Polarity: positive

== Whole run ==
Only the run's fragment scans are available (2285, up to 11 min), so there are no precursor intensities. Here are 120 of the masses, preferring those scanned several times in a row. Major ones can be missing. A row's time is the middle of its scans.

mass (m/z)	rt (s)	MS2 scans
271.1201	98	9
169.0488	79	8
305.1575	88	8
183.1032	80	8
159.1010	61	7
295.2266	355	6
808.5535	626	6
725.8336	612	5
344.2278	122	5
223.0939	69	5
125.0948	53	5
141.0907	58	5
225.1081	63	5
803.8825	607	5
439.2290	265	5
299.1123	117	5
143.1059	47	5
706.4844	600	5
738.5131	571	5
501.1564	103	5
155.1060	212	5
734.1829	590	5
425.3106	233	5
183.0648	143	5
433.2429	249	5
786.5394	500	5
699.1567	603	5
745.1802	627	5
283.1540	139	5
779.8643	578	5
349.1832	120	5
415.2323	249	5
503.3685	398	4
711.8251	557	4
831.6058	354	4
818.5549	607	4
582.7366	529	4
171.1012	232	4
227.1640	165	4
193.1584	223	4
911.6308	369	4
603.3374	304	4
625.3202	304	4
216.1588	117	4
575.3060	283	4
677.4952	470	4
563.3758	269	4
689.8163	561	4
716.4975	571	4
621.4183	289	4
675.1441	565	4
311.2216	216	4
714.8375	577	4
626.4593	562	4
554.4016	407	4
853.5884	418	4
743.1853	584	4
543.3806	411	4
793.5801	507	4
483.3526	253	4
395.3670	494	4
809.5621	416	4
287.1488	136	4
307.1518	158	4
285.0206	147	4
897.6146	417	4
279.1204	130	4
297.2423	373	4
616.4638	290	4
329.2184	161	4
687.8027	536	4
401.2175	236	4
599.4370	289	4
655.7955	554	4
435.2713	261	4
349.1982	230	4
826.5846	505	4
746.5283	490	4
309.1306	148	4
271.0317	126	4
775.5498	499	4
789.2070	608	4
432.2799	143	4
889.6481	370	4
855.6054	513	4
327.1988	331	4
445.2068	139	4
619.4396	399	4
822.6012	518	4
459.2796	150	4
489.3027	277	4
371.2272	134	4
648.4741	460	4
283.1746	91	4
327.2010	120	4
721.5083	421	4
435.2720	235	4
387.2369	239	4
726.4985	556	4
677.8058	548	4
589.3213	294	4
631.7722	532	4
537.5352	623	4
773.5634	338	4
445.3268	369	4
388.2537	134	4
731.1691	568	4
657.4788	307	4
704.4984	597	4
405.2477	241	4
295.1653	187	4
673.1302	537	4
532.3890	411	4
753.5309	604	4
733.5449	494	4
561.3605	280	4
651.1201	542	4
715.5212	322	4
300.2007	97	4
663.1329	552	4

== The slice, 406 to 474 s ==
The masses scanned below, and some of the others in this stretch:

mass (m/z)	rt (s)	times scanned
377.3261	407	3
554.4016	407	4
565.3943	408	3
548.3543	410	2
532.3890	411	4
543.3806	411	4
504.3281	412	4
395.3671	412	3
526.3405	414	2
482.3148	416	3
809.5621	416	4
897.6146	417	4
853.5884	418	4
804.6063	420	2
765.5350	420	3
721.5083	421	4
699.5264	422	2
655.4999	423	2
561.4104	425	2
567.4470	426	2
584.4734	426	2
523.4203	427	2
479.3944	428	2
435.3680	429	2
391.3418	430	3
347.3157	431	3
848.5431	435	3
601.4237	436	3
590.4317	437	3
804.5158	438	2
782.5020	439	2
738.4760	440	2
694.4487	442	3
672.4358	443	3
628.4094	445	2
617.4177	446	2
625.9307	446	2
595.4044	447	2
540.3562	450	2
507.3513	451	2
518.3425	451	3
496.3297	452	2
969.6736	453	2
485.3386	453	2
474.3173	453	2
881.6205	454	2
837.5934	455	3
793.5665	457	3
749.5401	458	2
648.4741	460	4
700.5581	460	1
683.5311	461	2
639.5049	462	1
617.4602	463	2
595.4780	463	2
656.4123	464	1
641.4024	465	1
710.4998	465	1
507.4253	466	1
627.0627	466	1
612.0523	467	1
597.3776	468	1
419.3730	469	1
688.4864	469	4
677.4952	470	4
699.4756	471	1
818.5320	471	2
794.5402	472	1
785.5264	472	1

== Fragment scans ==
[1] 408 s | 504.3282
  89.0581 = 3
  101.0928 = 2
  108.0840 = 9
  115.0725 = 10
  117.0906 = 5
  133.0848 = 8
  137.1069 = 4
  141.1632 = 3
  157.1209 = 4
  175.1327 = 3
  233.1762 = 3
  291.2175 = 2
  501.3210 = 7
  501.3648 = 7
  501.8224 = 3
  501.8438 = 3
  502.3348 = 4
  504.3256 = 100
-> Fragments with one fitting formula: 141.1632 C10H21+, 137.1069 C8H13N2+, 117.0906 C6H13O2+.

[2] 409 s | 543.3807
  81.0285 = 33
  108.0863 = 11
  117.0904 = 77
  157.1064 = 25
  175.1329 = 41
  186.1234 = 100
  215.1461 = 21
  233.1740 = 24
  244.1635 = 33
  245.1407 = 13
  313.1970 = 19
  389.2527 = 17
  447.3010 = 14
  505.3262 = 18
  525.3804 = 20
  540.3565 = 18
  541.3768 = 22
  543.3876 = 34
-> Fragments with one fitting formula: 117.0904 C6H13O2+.

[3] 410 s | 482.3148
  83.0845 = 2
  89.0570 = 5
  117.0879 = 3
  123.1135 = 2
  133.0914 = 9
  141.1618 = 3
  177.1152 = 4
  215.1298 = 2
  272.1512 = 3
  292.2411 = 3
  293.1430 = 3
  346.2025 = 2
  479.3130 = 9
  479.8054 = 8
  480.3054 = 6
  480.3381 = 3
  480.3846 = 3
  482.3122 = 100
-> Fragments with one fitting formula: 83.0845 C6H11+.

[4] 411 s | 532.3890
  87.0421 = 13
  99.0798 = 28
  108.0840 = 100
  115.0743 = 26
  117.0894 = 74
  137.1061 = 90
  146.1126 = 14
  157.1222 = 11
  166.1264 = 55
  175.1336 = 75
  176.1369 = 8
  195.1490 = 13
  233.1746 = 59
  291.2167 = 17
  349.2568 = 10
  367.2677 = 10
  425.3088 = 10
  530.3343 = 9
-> Fragments with one fitting formula: 157.1222 C9H17O2+, 137.1061 C8H13N2+, 99.0798 C6H11O+.

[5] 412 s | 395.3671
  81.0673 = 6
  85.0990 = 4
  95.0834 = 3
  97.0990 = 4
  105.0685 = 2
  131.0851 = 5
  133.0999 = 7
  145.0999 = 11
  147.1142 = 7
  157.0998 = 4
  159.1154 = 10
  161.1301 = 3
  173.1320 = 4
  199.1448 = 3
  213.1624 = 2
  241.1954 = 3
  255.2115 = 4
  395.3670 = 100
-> Composition C29H47+; not identified further. A better scan would help confirm this. Estimated probability 0.95.
Peak formulas, by exact mass: 105.0685 = C8H9+ | 131.0851 = C10H11+ | 133.0999 = C10H13+ | 145.0999 = C11H13+ | 157.0998 = C12H13+ | 159.1154 = C12H15+ | 173.1320 = C13H17+ | 213.1624 = C16H21+ | 395.3670 = precursor

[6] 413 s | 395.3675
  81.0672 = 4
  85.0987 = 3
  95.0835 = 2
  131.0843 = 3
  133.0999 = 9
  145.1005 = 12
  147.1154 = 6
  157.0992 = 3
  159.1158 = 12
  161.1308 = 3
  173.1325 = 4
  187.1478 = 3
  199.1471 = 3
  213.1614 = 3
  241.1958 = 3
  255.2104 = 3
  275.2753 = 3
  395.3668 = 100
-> Best ion formula, uncertain: C29H47+. Estimated probability 0.88. Likely class: Steroids and steroid derivatives.
Candidates, with the chance of each: Ikshusterol, CCC(CCC(C)C1CCC2C3C(O)C=C4CC(O)CCC4(C)C3CCC12C)C(C)C as [M+H-2H2O]+ (19%) | Stigmast-4-ene-3,6-diol, CCC(CCC(C)C1CCC2C3CC(O)C4=CC(O)CCC4(C)C3CCC12C)C(C)C as [M+H-2H2O]+ (4%) | CCC(CCC(C)C1CCC2C3C=CC4=CC=CCC4(C)C3CCC12C)C(C)C as [M+H]+ (4%) | not listed (73%)
Peak formulas, by exact mass: 131.0843 = C10H11+ | 133.0999 = C10H13+ | 145.1005 = C11H13+ | 147.1154 = C11H15+ | 159.1158 = C12H15+ | 161.1308 = C12H17+ | 187.1478 = C14H19+ | 199.1471 = C15H19+ | 255.2104 = C19H27+ | 395.3668 = precursor

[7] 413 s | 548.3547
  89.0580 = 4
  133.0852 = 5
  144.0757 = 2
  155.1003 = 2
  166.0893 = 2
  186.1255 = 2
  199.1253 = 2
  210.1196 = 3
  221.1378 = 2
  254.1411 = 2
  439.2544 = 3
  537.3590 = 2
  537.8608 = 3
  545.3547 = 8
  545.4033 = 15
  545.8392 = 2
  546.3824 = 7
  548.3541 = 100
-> Fragments with one fitting formula: 144.0757 C5H10N3O2+, 133.0852 C6H13O3+. Often a marker: 133.0852 (polyethylene glycol unit); isomers are possible.

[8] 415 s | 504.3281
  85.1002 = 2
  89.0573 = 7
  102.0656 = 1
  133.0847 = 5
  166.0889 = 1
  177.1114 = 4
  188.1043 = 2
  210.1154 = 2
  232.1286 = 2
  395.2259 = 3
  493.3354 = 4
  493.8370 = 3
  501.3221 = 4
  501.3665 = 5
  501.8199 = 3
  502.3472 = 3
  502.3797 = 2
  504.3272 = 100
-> Fragments with one fitting formula: 102.0656 C3H8N3O+, 85.1002 C6H13+.

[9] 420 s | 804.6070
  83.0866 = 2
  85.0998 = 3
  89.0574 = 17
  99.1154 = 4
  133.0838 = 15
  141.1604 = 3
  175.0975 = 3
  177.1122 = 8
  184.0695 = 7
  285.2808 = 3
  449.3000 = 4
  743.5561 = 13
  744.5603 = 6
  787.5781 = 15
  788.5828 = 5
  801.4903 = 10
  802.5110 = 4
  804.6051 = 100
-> Losses from the precursor: NH3 to 787.5781.

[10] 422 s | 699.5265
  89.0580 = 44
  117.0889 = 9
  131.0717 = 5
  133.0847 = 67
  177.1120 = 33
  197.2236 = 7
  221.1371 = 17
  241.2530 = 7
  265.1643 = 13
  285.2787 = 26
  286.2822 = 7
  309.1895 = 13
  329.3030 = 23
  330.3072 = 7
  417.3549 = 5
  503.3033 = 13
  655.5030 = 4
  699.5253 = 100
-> Best ion formula, uncertain: C36H75O12+. A better scan would help confirm this. Estimated probability 0.81.
Candidates for C36H74O12 [M+H]+, with the chance of each: CCCCCCCCCCCCCCOCCOCCOCCOCCOCCOCCOCCOCCOCCOCCOCCO (10%) | CCCCCCCCCCCCOCCCCOCCOCCOCCOCCOCCOCCOCCOCCOCCOCCO (3%) | not listed (87%)
Peak formulas, by exact mass: 133.0847 = C6H13O3+ | 177.1120 = C8H17O4+ | 221.1371 = C10H21O5+ | 309.1895 = C14H29O7+ | 329.3030 = C20H41O3+ | 417.3549 = C24H49O5+ | 503.3033 = C22H47O12+ | 699.5253 = precursor

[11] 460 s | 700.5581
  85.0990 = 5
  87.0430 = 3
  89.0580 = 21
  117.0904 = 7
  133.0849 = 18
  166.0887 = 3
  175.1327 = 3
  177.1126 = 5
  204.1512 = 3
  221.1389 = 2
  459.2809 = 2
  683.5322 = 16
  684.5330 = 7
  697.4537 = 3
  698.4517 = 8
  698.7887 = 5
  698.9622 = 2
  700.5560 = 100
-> Best ion formula, uncertain: C36H78NO11+. A better scan would help confirm this.

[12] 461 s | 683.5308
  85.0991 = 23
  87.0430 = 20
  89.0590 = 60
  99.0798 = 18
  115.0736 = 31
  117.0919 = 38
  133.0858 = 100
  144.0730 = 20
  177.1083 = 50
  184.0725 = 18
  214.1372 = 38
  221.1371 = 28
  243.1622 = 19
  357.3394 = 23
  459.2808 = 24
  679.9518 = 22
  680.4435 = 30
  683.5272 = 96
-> Best ion formula, uncertain: C36H75O11+. A better scan would help confirm this.

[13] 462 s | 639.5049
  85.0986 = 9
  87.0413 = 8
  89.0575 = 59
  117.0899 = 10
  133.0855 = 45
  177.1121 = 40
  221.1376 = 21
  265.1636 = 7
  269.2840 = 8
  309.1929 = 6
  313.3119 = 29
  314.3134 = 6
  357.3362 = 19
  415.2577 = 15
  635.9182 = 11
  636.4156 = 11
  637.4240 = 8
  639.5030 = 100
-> Best ion formula, uncertain: C34H71O10+. A better scan would help confirm this.

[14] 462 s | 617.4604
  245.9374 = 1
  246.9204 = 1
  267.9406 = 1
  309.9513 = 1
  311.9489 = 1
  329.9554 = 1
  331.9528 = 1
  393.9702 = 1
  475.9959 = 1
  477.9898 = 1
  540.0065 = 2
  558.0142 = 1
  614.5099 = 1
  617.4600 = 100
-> Composition C32H66NaO9+; not identified further. Another ion of the same compound would help confirm this.

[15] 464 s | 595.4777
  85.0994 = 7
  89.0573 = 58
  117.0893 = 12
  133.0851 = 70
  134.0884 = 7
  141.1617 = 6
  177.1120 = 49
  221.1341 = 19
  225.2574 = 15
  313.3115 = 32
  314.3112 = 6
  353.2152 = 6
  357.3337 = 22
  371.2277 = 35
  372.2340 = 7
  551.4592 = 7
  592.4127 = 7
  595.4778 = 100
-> Best ion formula, uncertain: C32H67O9+. A better scan would help confirm this.

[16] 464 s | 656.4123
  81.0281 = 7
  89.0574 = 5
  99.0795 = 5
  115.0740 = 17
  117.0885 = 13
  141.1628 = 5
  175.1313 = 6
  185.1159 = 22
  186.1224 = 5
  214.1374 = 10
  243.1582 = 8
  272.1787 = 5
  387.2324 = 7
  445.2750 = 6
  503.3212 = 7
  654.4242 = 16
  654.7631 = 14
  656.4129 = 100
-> Fragments with one fitting formula: 141.1628 C10H21+.

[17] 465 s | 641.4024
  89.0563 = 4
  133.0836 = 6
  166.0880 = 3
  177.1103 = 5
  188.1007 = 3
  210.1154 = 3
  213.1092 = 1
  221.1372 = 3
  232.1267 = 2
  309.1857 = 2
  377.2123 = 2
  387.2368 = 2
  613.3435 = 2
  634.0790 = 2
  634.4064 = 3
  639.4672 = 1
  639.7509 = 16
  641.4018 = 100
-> Best ion formula, uncertain: C36H58NaO8+. A better scan would help confirm this.

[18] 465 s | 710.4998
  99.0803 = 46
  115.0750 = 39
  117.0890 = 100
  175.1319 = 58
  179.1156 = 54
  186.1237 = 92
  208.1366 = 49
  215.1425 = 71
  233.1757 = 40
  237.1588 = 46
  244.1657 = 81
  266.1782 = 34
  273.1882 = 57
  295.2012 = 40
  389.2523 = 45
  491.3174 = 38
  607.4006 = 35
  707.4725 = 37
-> Fragments with one fitting formula: 115.0750 C6H11O2+, 99.0803 C6H11O+.

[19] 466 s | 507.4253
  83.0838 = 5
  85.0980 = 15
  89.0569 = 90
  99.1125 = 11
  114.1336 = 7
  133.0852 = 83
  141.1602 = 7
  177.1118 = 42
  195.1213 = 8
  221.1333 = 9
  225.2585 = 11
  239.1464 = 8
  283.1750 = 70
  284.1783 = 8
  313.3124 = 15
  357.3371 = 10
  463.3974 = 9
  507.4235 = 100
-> Composition C28H59O7+; not identified further. A better scan would help confirm this.

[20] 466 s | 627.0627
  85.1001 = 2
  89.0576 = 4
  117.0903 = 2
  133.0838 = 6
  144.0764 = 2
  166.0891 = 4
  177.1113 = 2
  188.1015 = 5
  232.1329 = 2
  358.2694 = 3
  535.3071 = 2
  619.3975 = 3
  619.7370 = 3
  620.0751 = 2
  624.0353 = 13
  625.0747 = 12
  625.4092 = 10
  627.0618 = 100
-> Fragments with one fitting formula: 117.0903 C6H13O2+, 85.1001 C6H13+.

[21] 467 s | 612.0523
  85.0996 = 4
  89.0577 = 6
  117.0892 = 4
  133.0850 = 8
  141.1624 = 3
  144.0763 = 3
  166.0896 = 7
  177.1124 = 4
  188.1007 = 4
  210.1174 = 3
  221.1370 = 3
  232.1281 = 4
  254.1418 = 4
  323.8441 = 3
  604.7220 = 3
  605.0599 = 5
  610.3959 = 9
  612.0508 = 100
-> Fragments with one fitting formula: 141.1624 C10H21+, 133.0850 C6H13O3+. Often a marker: 133.0850 (polyethylene glycol unit); isomers are possible.

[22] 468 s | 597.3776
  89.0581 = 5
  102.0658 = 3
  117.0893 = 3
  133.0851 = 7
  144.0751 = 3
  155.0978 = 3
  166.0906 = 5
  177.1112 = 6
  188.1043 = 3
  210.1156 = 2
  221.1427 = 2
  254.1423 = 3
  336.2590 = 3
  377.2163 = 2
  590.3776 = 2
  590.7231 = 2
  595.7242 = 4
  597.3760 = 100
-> Fragments with one fitting formula: 133.0851 C6H13O3+, 102.0658 C3H8N3O+. Often a marker: 133.0851 (polyethylene glycol unit); isomers are possible.

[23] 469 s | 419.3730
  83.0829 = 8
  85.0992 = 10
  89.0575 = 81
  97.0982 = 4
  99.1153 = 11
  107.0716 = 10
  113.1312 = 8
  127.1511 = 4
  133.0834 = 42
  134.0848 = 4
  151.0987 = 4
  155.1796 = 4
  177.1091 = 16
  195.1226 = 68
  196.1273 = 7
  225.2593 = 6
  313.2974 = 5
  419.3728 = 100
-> Composition C24H51O5+; not identified further. A better scan would help confirm this.

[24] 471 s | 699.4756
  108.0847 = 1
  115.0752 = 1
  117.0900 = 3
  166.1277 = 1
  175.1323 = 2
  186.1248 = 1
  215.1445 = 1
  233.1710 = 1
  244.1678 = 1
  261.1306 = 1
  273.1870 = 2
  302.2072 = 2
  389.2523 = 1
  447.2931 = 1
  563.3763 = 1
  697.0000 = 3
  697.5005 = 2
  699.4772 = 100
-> Fragments with one fitting formula: 115.0752 C6H11O2+.

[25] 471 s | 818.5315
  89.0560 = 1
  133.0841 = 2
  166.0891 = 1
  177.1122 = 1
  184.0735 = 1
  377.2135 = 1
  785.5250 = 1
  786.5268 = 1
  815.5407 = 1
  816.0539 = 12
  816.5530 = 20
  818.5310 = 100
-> Best ion formula, uncertain: C46H77NO9P+. A better scan would help confirm this.

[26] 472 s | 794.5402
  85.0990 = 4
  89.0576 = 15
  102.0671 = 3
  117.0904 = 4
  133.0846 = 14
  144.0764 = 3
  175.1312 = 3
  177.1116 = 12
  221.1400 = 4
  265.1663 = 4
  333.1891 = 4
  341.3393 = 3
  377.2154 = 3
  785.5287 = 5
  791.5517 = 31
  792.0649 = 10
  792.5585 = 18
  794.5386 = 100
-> Fragments with one fitting formula: 117.0904 C6H13O2+.

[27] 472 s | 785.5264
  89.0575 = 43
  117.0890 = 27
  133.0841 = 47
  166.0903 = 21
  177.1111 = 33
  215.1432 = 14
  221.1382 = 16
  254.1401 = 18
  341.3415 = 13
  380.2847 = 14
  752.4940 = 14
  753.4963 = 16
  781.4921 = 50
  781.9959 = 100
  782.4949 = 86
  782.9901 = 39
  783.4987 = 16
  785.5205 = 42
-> Losses from the precursor: CH4O to 753.4963.

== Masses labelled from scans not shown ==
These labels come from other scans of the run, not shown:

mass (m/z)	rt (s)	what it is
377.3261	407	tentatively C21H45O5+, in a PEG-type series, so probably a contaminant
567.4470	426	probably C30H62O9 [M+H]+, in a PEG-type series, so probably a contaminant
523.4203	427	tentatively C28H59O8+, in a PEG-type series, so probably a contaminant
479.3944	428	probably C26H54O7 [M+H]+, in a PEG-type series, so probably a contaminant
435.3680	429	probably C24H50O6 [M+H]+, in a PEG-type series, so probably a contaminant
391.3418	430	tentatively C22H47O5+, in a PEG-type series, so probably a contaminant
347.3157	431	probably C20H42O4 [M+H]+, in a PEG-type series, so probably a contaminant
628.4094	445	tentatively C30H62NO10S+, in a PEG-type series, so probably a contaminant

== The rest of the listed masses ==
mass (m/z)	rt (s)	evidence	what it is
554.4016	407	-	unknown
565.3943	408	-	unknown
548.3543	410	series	probably a PEG-type polymer or detergent, in a series 44.026 Da apart in neutral mass
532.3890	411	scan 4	unknown
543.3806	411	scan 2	unknown
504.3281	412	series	probably a PEG-type polymer or detergent, in a series 44.026 Da apart in neutral mass
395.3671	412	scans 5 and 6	probably C29H47+
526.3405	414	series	probably a PEG-type polymer or detergent, in a series 44.026 Da apart in neutral mass
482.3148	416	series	probably a PEG-type polymer or detergent, in a series 44.026 Da apart in neutral mass
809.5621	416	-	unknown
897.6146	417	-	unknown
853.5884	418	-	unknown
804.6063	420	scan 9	unknown
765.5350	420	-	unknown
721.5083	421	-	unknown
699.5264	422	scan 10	tentatively C36H75O12+, in a PEG-type series, so probably a contaminant
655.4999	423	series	probably a PEG-type polymer or detergent, in a series 44.026 Da apart in neutral mass
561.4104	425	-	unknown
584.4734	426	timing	probably [M+NH4]+ of the molecule that gives 567.4470 (C30H62O9), in a PEG-type series, so probably a contaminant
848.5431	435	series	probably a PEG-type polymer or detergent, in a series 44.026 Da apart in neutral mass
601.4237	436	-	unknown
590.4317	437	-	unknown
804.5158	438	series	probably a PEG-type polymer or detergent, in a series 44.026 Da apart in neutral mass
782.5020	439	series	probably a PEG-type polymer or detergent, in a series 44.026 Da apart in neutral mass
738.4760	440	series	probably a PEG-type polymer or detergent, in a series 44.026 Da apart in neutral mass
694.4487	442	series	probably a PEG-type polymer or detergent, in a series 44.026 Da apart in neutral mass
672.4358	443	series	probably a PEG-type polymer or detergent, in a series 44.026 Da apart in neutral mass
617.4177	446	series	probably a PEG-type polymer or detergent, in a series 44.026 Da apart in neutral mass
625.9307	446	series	probably a PEG-type polymer or detergent, in a series 44.026 Da apart in neutral mass
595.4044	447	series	probably a PEG-type polymer or detergent, in a series 44.026 Da apart in neutral mass
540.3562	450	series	probably a PEG-type polymer or detergent, in a series 44.026 Da apart in neutral mass
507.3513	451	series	probably a PEG-type polymer or detergent, in a series 44.026 Da apart in neutral mass
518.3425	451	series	probably a PEG-type polymer or detergent, in a series 44.026 Da apart in neutral mass
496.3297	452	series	probably a PEG-type polymer or detergent, in a series 44.026 Da apart in neutral mass
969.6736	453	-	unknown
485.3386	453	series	probably a PEG-type polymer or detergent, in a series 44.026 Da apart in neutral mass
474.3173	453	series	probably a PEG-type polymer or detergent, in a series 44.026 Da apart in neutral mass
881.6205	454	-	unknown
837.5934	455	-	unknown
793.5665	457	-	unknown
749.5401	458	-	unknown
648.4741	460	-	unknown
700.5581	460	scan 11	tentatively C36H78NO11+
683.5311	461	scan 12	tentatively C36H75O11+, in a PEG-type series, so probably a contaminant
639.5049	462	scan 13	tentatively C34H71O10+, in a PEG-type series, so probably a contaminant
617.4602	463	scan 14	probably C32H66NaO9+
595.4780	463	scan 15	tentatively C32H67O9+, in a PEG-type series, so probably a contaminant
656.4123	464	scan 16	unknown
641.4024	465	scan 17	tentatively C36H58NaO8+
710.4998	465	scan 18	unknown
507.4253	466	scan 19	probably C28H59O7+, in a PEG-type series, so probably a contaminant
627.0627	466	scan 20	unknown
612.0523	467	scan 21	unknown
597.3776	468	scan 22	unknown
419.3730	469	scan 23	probably C24H51O5+
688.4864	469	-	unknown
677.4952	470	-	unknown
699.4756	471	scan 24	unknown
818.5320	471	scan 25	tentatively C46H77NO9P+, in a PEG-type series, so probably a contaminant
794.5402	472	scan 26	unknown
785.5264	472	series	probably a PEG-type polymer or detergent, in a series 44.026 Da apart in neutral mass

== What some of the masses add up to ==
- At 426 s, 2 masses probably come from one molecule, C30H62O9, in a PEG-type series, so probably a contaminant: 567.4470 [M+H]+ and 584.4734 [M+NH4]+.